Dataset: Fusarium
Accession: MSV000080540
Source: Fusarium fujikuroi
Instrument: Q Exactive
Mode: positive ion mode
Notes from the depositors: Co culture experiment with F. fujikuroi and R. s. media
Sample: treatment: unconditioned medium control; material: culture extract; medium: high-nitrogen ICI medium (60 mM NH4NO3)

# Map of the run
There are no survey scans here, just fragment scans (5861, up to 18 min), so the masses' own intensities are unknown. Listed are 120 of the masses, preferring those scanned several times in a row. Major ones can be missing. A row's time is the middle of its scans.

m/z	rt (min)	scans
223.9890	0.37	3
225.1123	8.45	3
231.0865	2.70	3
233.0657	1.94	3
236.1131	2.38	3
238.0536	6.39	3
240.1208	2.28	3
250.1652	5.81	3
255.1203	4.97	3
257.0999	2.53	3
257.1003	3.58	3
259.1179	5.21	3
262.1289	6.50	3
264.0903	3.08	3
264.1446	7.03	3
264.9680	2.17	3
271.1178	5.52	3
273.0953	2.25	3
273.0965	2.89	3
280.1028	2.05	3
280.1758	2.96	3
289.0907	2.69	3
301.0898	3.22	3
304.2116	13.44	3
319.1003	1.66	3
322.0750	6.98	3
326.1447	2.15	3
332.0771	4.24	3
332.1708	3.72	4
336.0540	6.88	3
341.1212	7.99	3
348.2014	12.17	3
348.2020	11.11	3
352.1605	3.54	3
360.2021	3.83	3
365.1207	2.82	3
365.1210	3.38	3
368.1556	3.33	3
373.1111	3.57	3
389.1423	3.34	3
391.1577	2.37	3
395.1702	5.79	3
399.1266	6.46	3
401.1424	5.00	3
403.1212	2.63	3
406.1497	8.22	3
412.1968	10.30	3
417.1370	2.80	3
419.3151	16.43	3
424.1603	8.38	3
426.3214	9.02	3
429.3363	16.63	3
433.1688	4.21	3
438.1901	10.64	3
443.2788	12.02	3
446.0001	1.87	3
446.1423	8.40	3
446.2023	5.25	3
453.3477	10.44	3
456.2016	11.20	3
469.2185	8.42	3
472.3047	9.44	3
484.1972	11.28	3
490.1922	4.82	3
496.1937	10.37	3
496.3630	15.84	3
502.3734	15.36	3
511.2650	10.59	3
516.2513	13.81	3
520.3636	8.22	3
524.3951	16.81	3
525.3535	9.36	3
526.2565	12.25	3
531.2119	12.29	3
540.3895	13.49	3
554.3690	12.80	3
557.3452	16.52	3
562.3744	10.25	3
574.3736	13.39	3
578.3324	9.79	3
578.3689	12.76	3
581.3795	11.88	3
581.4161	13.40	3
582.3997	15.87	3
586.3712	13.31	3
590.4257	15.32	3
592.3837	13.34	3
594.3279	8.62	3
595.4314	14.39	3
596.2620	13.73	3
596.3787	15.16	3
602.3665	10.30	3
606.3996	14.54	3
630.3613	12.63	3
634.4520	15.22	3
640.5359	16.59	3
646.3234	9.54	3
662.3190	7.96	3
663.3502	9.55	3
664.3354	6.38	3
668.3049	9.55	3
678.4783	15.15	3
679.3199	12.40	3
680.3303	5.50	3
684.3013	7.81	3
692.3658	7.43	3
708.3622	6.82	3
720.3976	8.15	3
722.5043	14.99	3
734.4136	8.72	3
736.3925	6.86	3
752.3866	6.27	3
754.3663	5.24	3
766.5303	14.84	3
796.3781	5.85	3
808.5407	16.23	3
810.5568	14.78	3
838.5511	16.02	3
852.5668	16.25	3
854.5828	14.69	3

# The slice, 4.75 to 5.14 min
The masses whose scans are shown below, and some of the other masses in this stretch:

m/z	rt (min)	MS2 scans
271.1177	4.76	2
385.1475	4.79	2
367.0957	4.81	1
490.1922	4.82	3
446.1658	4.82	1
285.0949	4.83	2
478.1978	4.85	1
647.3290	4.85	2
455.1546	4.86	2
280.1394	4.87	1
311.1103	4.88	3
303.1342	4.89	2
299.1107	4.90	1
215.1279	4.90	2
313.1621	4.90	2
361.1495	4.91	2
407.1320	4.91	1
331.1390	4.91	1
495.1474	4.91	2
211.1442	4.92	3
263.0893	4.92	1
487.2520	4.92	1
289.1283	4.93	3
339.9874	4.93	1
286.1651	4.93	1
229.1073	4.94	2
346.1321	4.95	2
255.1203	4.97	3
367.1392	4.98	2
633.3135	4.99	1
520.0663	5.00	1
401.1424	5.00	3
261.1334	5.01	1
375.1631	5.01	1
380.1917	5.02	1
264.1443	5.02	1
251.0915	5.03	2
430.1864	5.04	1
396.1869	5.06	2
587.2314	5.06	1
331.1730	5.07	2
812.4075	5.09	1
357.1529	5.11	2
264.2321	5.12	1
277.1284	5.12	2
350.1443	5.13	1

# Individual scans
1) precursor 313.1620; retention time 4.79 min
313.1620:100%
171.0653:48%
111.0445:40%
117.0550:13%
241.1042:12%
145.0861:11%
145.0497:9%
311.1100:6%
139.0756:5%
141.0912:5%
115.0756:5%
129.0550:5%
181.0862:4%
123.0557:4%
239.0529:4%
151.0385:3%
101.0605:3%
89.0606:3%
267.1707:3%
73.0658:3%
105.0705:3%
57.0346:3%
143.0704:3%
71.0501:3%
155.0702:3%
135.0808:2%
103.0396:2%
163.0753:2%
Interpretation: C14H26NaO6+; most likely C14H26O6 as [M+Na]+. No structure assigned. (p = 0.92).
Assigned peaks:
- 57.0346 = C3H5O+
- 71.0501 = C4H7O+
- 73.0658 = C4H9O+
- 89.0606 = C4H9O2+
- 101.0605 = C5H9O2+
- 103.0396 = C4H7O3+
- 105.0705 = C8H9+
- 111.0445 = C6H7O2+
- 115.0756 = C6H11O2+
- 117.0550 = C5H9O3+
- 129.0550 = C6H9O3+
- 135.0808 = C9H11O+
- 139.0756 = C8H11O2+
- 141.0912 = C8H13O2+
- 145.0497 = C6H9O4+
- 145.0861 = C7H13O3+
- 151.0385 = C8H7O3+
- 155.0702 = C8H11O3+
- 163.0753 = C10H11O2+
- 171.0653 = C8H11O4+
- 241.1042 = C10H18NaO5+ (loss of C4H8O)
- 313.1620 = precursor

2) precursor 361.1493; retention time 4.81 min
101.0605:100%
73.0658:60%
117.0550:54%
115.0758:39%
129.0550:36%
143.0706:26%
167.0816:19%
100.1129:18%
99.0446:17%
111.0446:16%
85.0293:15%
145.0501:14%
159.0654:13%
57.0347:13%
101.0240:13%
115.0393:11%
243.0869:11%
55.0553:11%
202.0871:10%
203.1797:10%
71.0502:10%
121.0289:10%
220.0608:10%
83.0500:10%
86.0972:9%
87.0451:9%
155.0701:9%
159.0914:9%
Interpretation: By mass alone: 159.0914 C10H11N2+, 129.0550 C6H9O3+, 117.0550 C5H9O3+, 115.0758 C6H11O2+, 115.0393 C5H7O3+, 111.0446 C6H7O2+, 101.0605 C5H9O2+, 101.0240 C4H5O3+, 100.1129 C6H14N+, 99.0446 C5H7O2+, 87.0451 C4H7O2+, 86.0972 C5H12N+, 85.0293 C4H5O2+, 83.0500 C5H7O+.

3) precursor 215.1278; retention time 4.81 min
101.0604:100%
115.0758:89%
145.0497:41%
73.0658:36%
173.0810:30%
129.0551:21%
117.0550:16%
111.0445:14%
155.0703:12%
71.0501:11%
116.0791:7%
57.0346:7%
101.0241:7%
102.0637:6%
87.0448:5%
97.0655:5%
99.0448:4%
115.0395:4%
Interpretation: Tentative composition C11H19O4+. (p = 0.53).
Assigned peaks:
- 57.0346 = C3H5O+
- 71.0501 = C4H7O+
- 73.0658 = C4H9O+
- 87.0448 = C4H7O2+
- 97.0655 = C6H9O+
- 99.0448 = C5H7O2+
- 101.0241 = C4H5O3+
- 101.0604 = C5H9O2+
- 111.0445 = C6H7O2+
- 115.0395 = C5H7O3+
- 115.0758 = C6H11O2+
- 117.0550 = C5H9O3+ (loss of C6H10O)
- 129.0551 = C6H9O3+ (loss of C5H10O)
- 145.0497 = C6H9O4+ (loss of C5H10)
- 155.0703 = C8H11O3+ (loss of C3H8O)
- 173.0810 = C8H13O4+ (loss of C3H6)

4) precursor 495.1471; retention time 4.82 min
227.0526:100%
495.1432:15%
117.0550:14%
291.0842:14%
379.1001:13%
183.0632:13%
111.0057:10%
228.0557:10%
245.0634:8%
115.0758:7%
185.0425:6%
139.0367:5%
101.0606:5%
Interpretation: C21H28NaO12+; most likely C21H28O12 as [M+Na]+. No structure assigned. (p = 0.84).
Assigned peaks:
- 101.0606 = C5H9O2+
- 111.0057 = C3H4NaO3+
- 115.0758 = C6H11O2+
- 117.0550 = C5H9O3+
- 139.0367 = C5H8NaO3+
- 183.0632 = C7H12NaO4+
- 185.0425 = C6H10NaO5+
- 227.0526 = C8H12NaO6+
- 245.0634 = C8H14NaO7+
- 291.0842 = C13H16NaO6+
- 379.1001 = C16H20NaO9+
- 495.1432 = precursor

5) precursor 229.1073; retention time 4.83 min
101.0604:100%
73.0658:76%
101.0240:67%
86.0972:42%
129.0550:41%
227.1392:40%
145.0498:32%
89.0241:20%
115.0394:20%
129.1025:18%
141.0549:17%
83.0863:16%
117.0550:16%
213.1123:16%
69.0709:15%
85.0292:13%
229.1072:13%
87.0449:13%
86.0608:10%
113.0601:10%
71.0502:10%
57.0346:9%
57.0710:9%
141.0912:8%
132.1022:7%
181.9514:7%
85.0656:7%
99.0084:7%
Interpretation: By mass alone: 129.0550 C6H9O3+, 117.0550 C5H9O3+, 115.0394 C5H7O3+, 113.0601 C6H9O2+, 101.0604 C5H9O2+, 101.0240 C4H5O3+, 99.0084 C4H3O3+, 89.0241 C3H5O3+, 87.0449 C4H7O2+, 86.0972 C5H12N+, 86.0608 C4H8NO+, 85.0656 C5H9O+, 85.0292 C4H5O2+, 83.0863 C6H11+, 73.0658 C4H9O+. Often a marker: 86.0972 (leucine or isoleucine immonium); isomers are possible.

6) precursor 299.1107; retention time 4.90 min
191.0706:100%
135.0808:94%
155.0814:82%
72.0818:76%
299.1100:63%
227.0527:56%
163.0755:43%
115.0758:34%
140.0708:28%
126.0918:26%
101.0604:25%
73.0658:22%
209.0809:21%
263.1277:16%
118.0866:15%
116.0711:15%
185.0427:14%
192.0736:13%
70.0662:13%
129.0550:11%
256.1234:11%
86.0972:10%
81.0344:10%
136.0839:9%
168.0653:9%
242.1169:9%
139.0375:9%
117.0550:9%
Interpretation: By mass alone: 135.0808 C9H11O+, 129.0550 C6H9O3+, 126.0918 C7H12NO+, 118.0866 C5H12NO2+, 117.0550 C5H9O3+, 116.0711 C5H10NO2+, 115.0758 C6H11O2+, 101.0604 C5H9O2+, 86.0972 C5H12N+, 81.0344 C5H5O+, 73.0658 C4H9O+, 72.0818 C4H10N+.

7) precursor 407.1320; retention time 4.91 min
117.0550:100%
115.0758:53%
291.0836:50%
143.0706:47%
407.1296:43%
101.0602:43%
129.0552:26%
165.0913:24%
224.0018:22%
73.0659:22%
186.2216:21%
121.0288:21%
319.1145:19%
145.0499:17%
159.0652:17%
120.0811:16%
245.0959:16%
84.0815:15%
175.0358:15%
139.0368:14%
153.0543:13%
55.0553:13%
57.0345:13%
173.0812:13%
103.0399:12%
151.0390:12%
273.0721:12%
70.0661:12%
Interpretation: Candidate ion formulas, none certain: C14H24N4O8P+ 0.22. By mass alone: 129.0552 C6H9O3+, 120.0811 C8H10N+, 117.0550 C5H9O3+, 115.0758 C6H11O2+, 103.0399 C4H7O3+, 101.0602 C5H9O2+, 84.0815 C5H10N+, 70.0661 C4H8N+. Often a marker: 120.0811 (phenylalanine immonium), 84.0815 (lysine or pipecolate immonium); isomers are possible.

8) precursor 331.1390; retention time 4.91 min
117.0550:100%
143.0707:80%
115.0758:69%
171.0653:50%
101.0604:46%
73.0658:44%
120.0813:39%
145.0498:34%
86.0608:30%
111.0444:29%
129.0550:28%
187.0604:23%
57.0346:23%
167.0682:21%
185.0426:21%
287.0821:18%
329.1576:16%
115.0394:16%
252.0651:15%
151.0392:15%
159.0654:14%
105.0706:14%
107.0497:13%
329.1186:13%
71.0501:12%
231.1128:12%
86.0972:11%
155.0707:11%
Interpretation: By mass alone: 155.0707 C8H11O3+, 129.0550 C6H9O3+, 120.0813 C8H10N+, 117.0550 C5H9O3+, 115.0758 C6H11O2+, 115.0394 C5H7O3+, 111.0444 C6H7O2+, 107.0497 C7H7O+, 105.0706 C8H9+, 101.0604 C5H9O2+, 86.0972 C5H12N+, 86.0608 C4H8NO+, 73.0658 C4H9O+, 71.0501 C4H7O+. Often a marker: 120.0813 (phenylalanine immonium); isomers are possible.

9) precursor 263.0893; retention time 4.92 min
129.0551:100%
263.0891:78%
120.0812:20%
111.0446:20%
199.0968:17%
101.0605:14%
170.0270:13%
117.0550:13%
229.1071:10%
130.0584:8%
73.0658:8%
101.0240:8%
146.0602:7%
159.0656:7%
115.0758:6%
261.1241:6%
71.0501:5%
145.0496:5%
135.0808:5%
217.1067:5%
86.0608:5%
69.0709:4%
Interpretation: By mass alone: 135.0808 C9H11O+, 129.0551 C6H9O3+, 120.0812 C8H10N+, 117.0550 C5H9O3+, 115.0758 C6H11O2+, 111.0446 C6H7O2+, 101.0605 C5H9O2+, 101.0240 C4H5O3+, 73.0658 C4H9O+, 71.0501 C4H7O+. Often a marker: 120.0812 (phenylalanine immonium); isomers are possible.

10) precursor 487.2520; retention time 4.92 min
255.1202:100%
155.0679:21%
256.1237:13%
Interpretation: Candidate ion formulas, none certain: C22H40NaO10+ 0.09.

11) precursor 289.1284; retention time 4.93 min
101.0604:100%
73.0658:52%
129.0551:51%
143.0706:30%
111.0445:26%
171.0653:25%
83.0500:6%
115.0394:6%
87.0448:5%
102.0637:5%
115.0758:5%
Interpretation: Candidate ion formulas, none certain: C13H21O7+ 0.83. If right, neutral C13H20O7, [M+H]+. Assuming C13H21O7+: assigned product ions: 171.0653 C8H11O4+, 129.0551 C6H9O3+, 115.0758 C6H11O2+, 115.0394 C5H7O3+, 111.0445 C6H7O2+, 101.0604 C5H9O2+, 87.0448 C4H7O2+, 83.0500 C5H7O+, 73.0658 C4H9O+.

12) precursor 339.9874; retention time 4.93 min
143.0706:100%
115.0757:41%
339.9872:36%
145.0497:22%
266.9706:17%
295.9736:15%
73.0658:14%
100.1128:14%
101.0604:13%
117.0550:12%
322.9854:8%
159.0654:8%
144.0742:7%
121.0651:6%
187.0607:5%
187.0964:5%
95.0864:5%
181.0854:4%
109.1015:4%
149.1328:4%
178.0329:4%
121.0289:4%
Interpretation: By mass alone: 121.0651 C8H9O+, 117.0550 C5H9O3+, 115.0757 C6H11O2+, 101.0604 C5H9O2+, 100.1128 C6H14N+, 73.0658 C4H9O+.

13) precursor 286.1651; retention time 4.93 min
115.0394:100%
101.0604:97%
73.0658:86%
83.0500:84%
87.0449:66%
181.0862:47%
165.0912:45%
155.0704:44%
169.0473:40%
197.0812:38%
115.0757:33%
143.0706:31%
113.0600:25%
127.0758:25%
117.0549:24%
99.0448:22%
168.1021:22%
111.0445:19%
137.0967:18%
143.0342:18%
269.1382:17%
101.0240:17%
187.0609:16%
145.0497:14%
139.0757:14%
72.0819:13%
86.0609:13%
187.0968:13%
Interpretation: Candidate ion formulas, none certain: C14H24NO5+ 0.90. Assuming C14H24NO5+: fragments: 269.1382 C14H21O5+, 197.0812 C10H13O4+, 187.0968 C9H15O4+, 187.0609 C8H11O5+, 181.0862 C10H13O3+, 168.1021 C9H14NO2+, 165.0912 C10H13O2+, 155.0704 C8H11O3+, 145.0497 C6H9O4+, 143.0342 C6H7O4+, 139.0757 C8H11O2+, 137.0967 C9H13O+, 127.0758 C7H11O2+, 117.0549 C5H9O3+, 115.0757 C6H11O2+, 115.0394 C5H7O3+, 113.0600 C6H9O2+, 111.0445 C6H7O2+, 101.0604 C5H9O2+, 101.0240 C4H5O3+, 99.0448 C5H7O2+, 87.0449 C4H7O2+, 83.0500 C5H7O+, 73.0658 C4H9O+.

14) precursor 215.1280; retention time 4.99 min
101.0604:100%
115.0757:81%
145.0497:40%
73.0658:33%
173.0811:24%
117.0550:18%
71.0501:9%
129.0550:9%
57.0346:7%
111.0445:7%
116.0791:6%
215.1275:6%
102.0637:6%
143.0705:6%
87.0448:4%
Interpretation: Tentative composition C11H19O4+. (p = 0.53).
Assigned peaks:
- 57.0346 = C3H5O+
- 71.0501 = C4H7O+
- 73.0658 = C4H9O+
- 87.0448 = C4H7O2+
- 101.0604 = C5H9O2+
- 111.0445 = C6H7O2+
- 115.0757 = C6H11O2+
- 117.0550 = C5H9O3+ (loss of C6H10O)
- 129.0550 = C6H9O3+ (loss of C5H10O)
- 145.0497 = C6H9O4+ (loss of C5H10)
- 173.0811 = C8H13O4+ (loss of C3H6)
- 215.1275 = precursor

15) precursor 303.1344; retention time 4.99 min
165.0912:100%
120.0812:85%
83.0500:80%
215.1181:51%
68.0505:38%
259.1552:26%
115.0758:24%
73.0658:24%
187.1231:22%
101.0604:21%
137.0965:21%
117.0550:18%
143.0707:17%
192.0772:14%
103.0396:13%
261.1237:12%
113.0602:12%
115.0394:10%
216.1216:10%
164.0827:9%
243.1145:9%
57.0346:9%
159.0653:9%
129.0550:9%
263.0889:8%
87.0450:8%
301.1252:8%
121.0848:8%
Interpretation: Candidate ion formulas, none certain: C16H19N2O4+ 0.23. Neutral losses: C2H2O to 261.1237. By mass alone: 137.0965 C9H13O+, 129.0550 C6H9O3+, 120.0812 C8H10N+, 117.0550 C5H9O3+, 115.0758 C6H11O2+, 115.0394 C5H7O3+, 113.0602 C6H9O2+, 103.0396 C4H7O3+, 101.0604 C5H9O2+, 87.0450 C4H7O2+, 83.0500 C5H7O+, 73.0658 C4H9O+. Often a marker: 120.0812 (phenylalanine immonium); isomers are possible.

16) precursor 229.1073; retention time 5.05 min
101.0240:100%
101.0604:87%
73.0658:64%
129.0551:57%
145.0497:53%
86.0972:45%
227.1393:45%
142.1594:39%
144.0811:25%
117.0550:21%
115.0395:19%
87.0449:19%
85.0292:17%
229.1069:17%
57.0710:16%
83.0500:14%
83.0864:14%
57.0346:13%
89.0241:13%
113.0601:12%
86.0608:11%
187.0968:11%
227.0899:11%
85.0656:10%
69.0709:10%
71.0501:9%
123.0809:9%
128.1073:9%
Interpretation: Neutral losses: C2H2O to 187.0968, C6H10O4 to 83.0500. By mass alone: 144.0811 C10H10N+, 129.0551 C6H9O3+, 123.0809 C8H11O+, 117.0550 C5H9O3+, 115.0395 C5H7O3+, 113.0601 C6H9O2+, 101.0604 C5H9O2+, 101.0240 C4H5O3+, 89.0241 C3H5O3+, 87.0449 C4H7O2+, 86.0972 C5H12N+, 86.0608 C4H8NO+, 85.0656 C5H9O+, 85.0292 C4H5O2+, 83.0864 C6H11+, 83.0500 C5H7O+, 73.0658 C4H9O+, 71.0501 C4H7O+, 69.0709 C5H9+. Often a marker: 86.0972 (leucine or isoleucine immonium); isomers are possible.

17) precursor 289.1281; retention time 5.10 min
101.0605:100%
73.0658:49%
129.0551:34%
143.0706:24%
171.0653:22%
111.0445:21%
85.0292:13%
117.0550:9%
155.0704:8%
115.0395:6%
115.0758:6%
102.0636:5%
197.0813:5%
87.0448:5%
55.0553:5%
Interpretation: C13H21O7+ fits the precursor's mass; [M+H]+ of C13H20O7. Structure not assigned.
Assigned peaks:
- 55.0553 = C4H7+
- 73.0658 = C4H9O+
- 85.0292 = C4H5O2+
- 87.0448 = C4H7O2+
- 101.0605 = C5H9O2+
- 111.0445 = C6H7O2+
- 115.0395 = C5H7O3+
- 115.0758 = C6H11O2+
- 117.0550 = C5H9O3+
- 129.0551 = C6H9O3+
- 155.0704 = C8H11O3+
- 171.0653 = C8H11O4+
- 197.0813 = C10H13O4+ (loss of C3H8O3)

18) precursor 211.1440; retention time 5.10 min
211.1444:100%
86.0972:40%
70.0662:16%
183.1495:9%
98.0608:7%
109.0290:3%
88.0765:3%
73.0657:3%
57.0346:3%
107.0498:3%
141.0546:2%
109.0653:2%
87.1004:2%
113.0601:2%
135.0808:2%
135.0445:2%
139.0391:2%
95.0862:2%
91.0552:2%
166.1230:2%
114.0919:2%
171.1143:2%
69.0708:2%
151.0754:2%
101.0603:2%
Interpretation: Likely Cyclo(proline-leucine), CC(C)CC1NC(=O)C2CCCN2C1=O or a close isomer (C11H18N2O2, [M+H]+). (p = 0.80). Likely class: Carboxylic acids and derivatives.
Chance of each structure for C11H18N2O2 [M+H]+:
- Cyclo(proline-leucine), CC(C)CC1NC(=O)C2CCCN2C1=O, p=45%
- other, p=55%
Assigned peaks:
- 57.0346 = C3H5O+
- 69.0708 = C5H9+
- 70.0662 = C4H8N+
- 73.0657 = C4H9O+
- 86.0972 = C5H12N+
- 88.0765 = C4H10NO+
- 91.0552 = C7H7+
- 95.0862 = C7H11+
- 98.0608 = C5H8NO+
- 101.0603 = C5H9O2+
- 107.0498 = C7H7O+
- 109.0290 = C6H5O2+
- 109.0653 = C7H9O+
- 113.0601 = C6H9O2+ (loss of C5H10N2)
- 114.0919 = C6H12NO+ (loss of C5H7NO)
- 135.0808 = C9H11O+ (loss of C2H8N2O)
- 151.0754 = C9H11O2+ (loss of C2H8N2)
- 166.1230 = C10H16NO+ (loss of CH3NO)
- 183.1495 = C10H19N2O+ (loss of CO)
- 211.1444 = precursor

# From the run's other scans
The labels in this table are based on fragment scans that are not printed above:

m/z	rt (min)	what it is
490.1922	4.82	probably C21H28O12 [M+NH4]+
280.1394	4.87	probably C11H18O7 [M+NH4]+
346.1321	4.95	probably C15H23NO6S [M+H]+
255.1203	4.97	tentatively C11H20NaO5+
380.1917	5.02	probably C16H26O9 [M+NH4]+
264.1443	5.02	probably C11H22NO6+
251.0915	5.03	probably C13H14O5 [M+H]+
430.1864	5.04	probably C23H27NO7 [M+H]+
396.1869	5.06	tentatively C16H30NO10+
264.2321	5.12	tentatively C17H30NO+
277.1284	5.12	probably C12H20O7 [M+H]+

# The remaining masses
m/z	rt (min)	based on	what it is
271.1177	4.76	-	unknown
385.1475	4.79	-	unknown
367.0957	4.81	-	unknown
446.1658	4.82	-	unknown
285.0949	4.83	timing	probably [M+Na]+ of the molecule that gives 280.1394 (C11H18O7)
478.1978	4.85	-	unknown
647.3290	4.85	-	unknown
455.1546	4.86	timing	probably [M+H-H2O]+ of the molecule that gives 495.1474 (C21H28O12)
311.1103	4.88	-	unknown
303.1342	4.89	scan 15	unknown
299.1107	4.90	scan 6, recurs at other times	unknown (perhaps background, or a peak's tail)
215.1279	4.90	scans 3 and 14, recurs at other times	tentatively C11H19O4+ (perhaps background, or a peak's tail)
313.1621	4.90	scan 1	probably C14H26O6 [M+Na]+
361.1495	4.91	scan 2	unknown
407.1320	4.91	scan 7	unknown
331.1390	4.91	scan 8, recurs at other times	unknown (perhaps background, or a peak's tail)
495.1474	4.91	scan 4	probably C21H28O12 [M+Na]+
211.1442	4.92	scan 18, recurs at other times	likely Cyclo(proline-leucine) or an isomer, C11H18N2O2 [M+H]+ (perhaps background, or a peak's tail)
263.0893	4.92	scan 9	unknown
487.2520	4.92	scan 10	unknown
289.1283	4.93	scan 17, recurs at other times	probably C13H20O7 [M+H]+ (perhaps background, or a peak's tail)
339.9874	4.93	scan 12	unknown
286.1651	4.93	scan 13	unknown
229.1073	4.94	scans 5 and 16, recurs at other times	unknown (perhaps background, or a peak's tail)
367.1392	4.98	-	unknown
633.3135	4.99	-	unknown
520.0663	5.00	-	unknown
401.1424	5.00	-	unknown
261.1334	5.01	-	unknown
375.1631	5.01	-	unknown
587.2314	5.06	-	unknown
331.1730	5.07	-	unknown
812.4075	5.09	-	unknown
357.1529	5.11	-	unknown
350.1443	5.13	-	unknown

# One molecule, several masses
- At 4.87 min, 2 masses probably come from one molecule, C11H18O7: 280.1394 [M+NH4]+ and 285.0949 [M+Na]+.
- At 4.91 min, 2 masses probably come from one molecule, C21H28O12: 495.1474 [M+Na]+ and 455.1546 [M+H-H2O]+.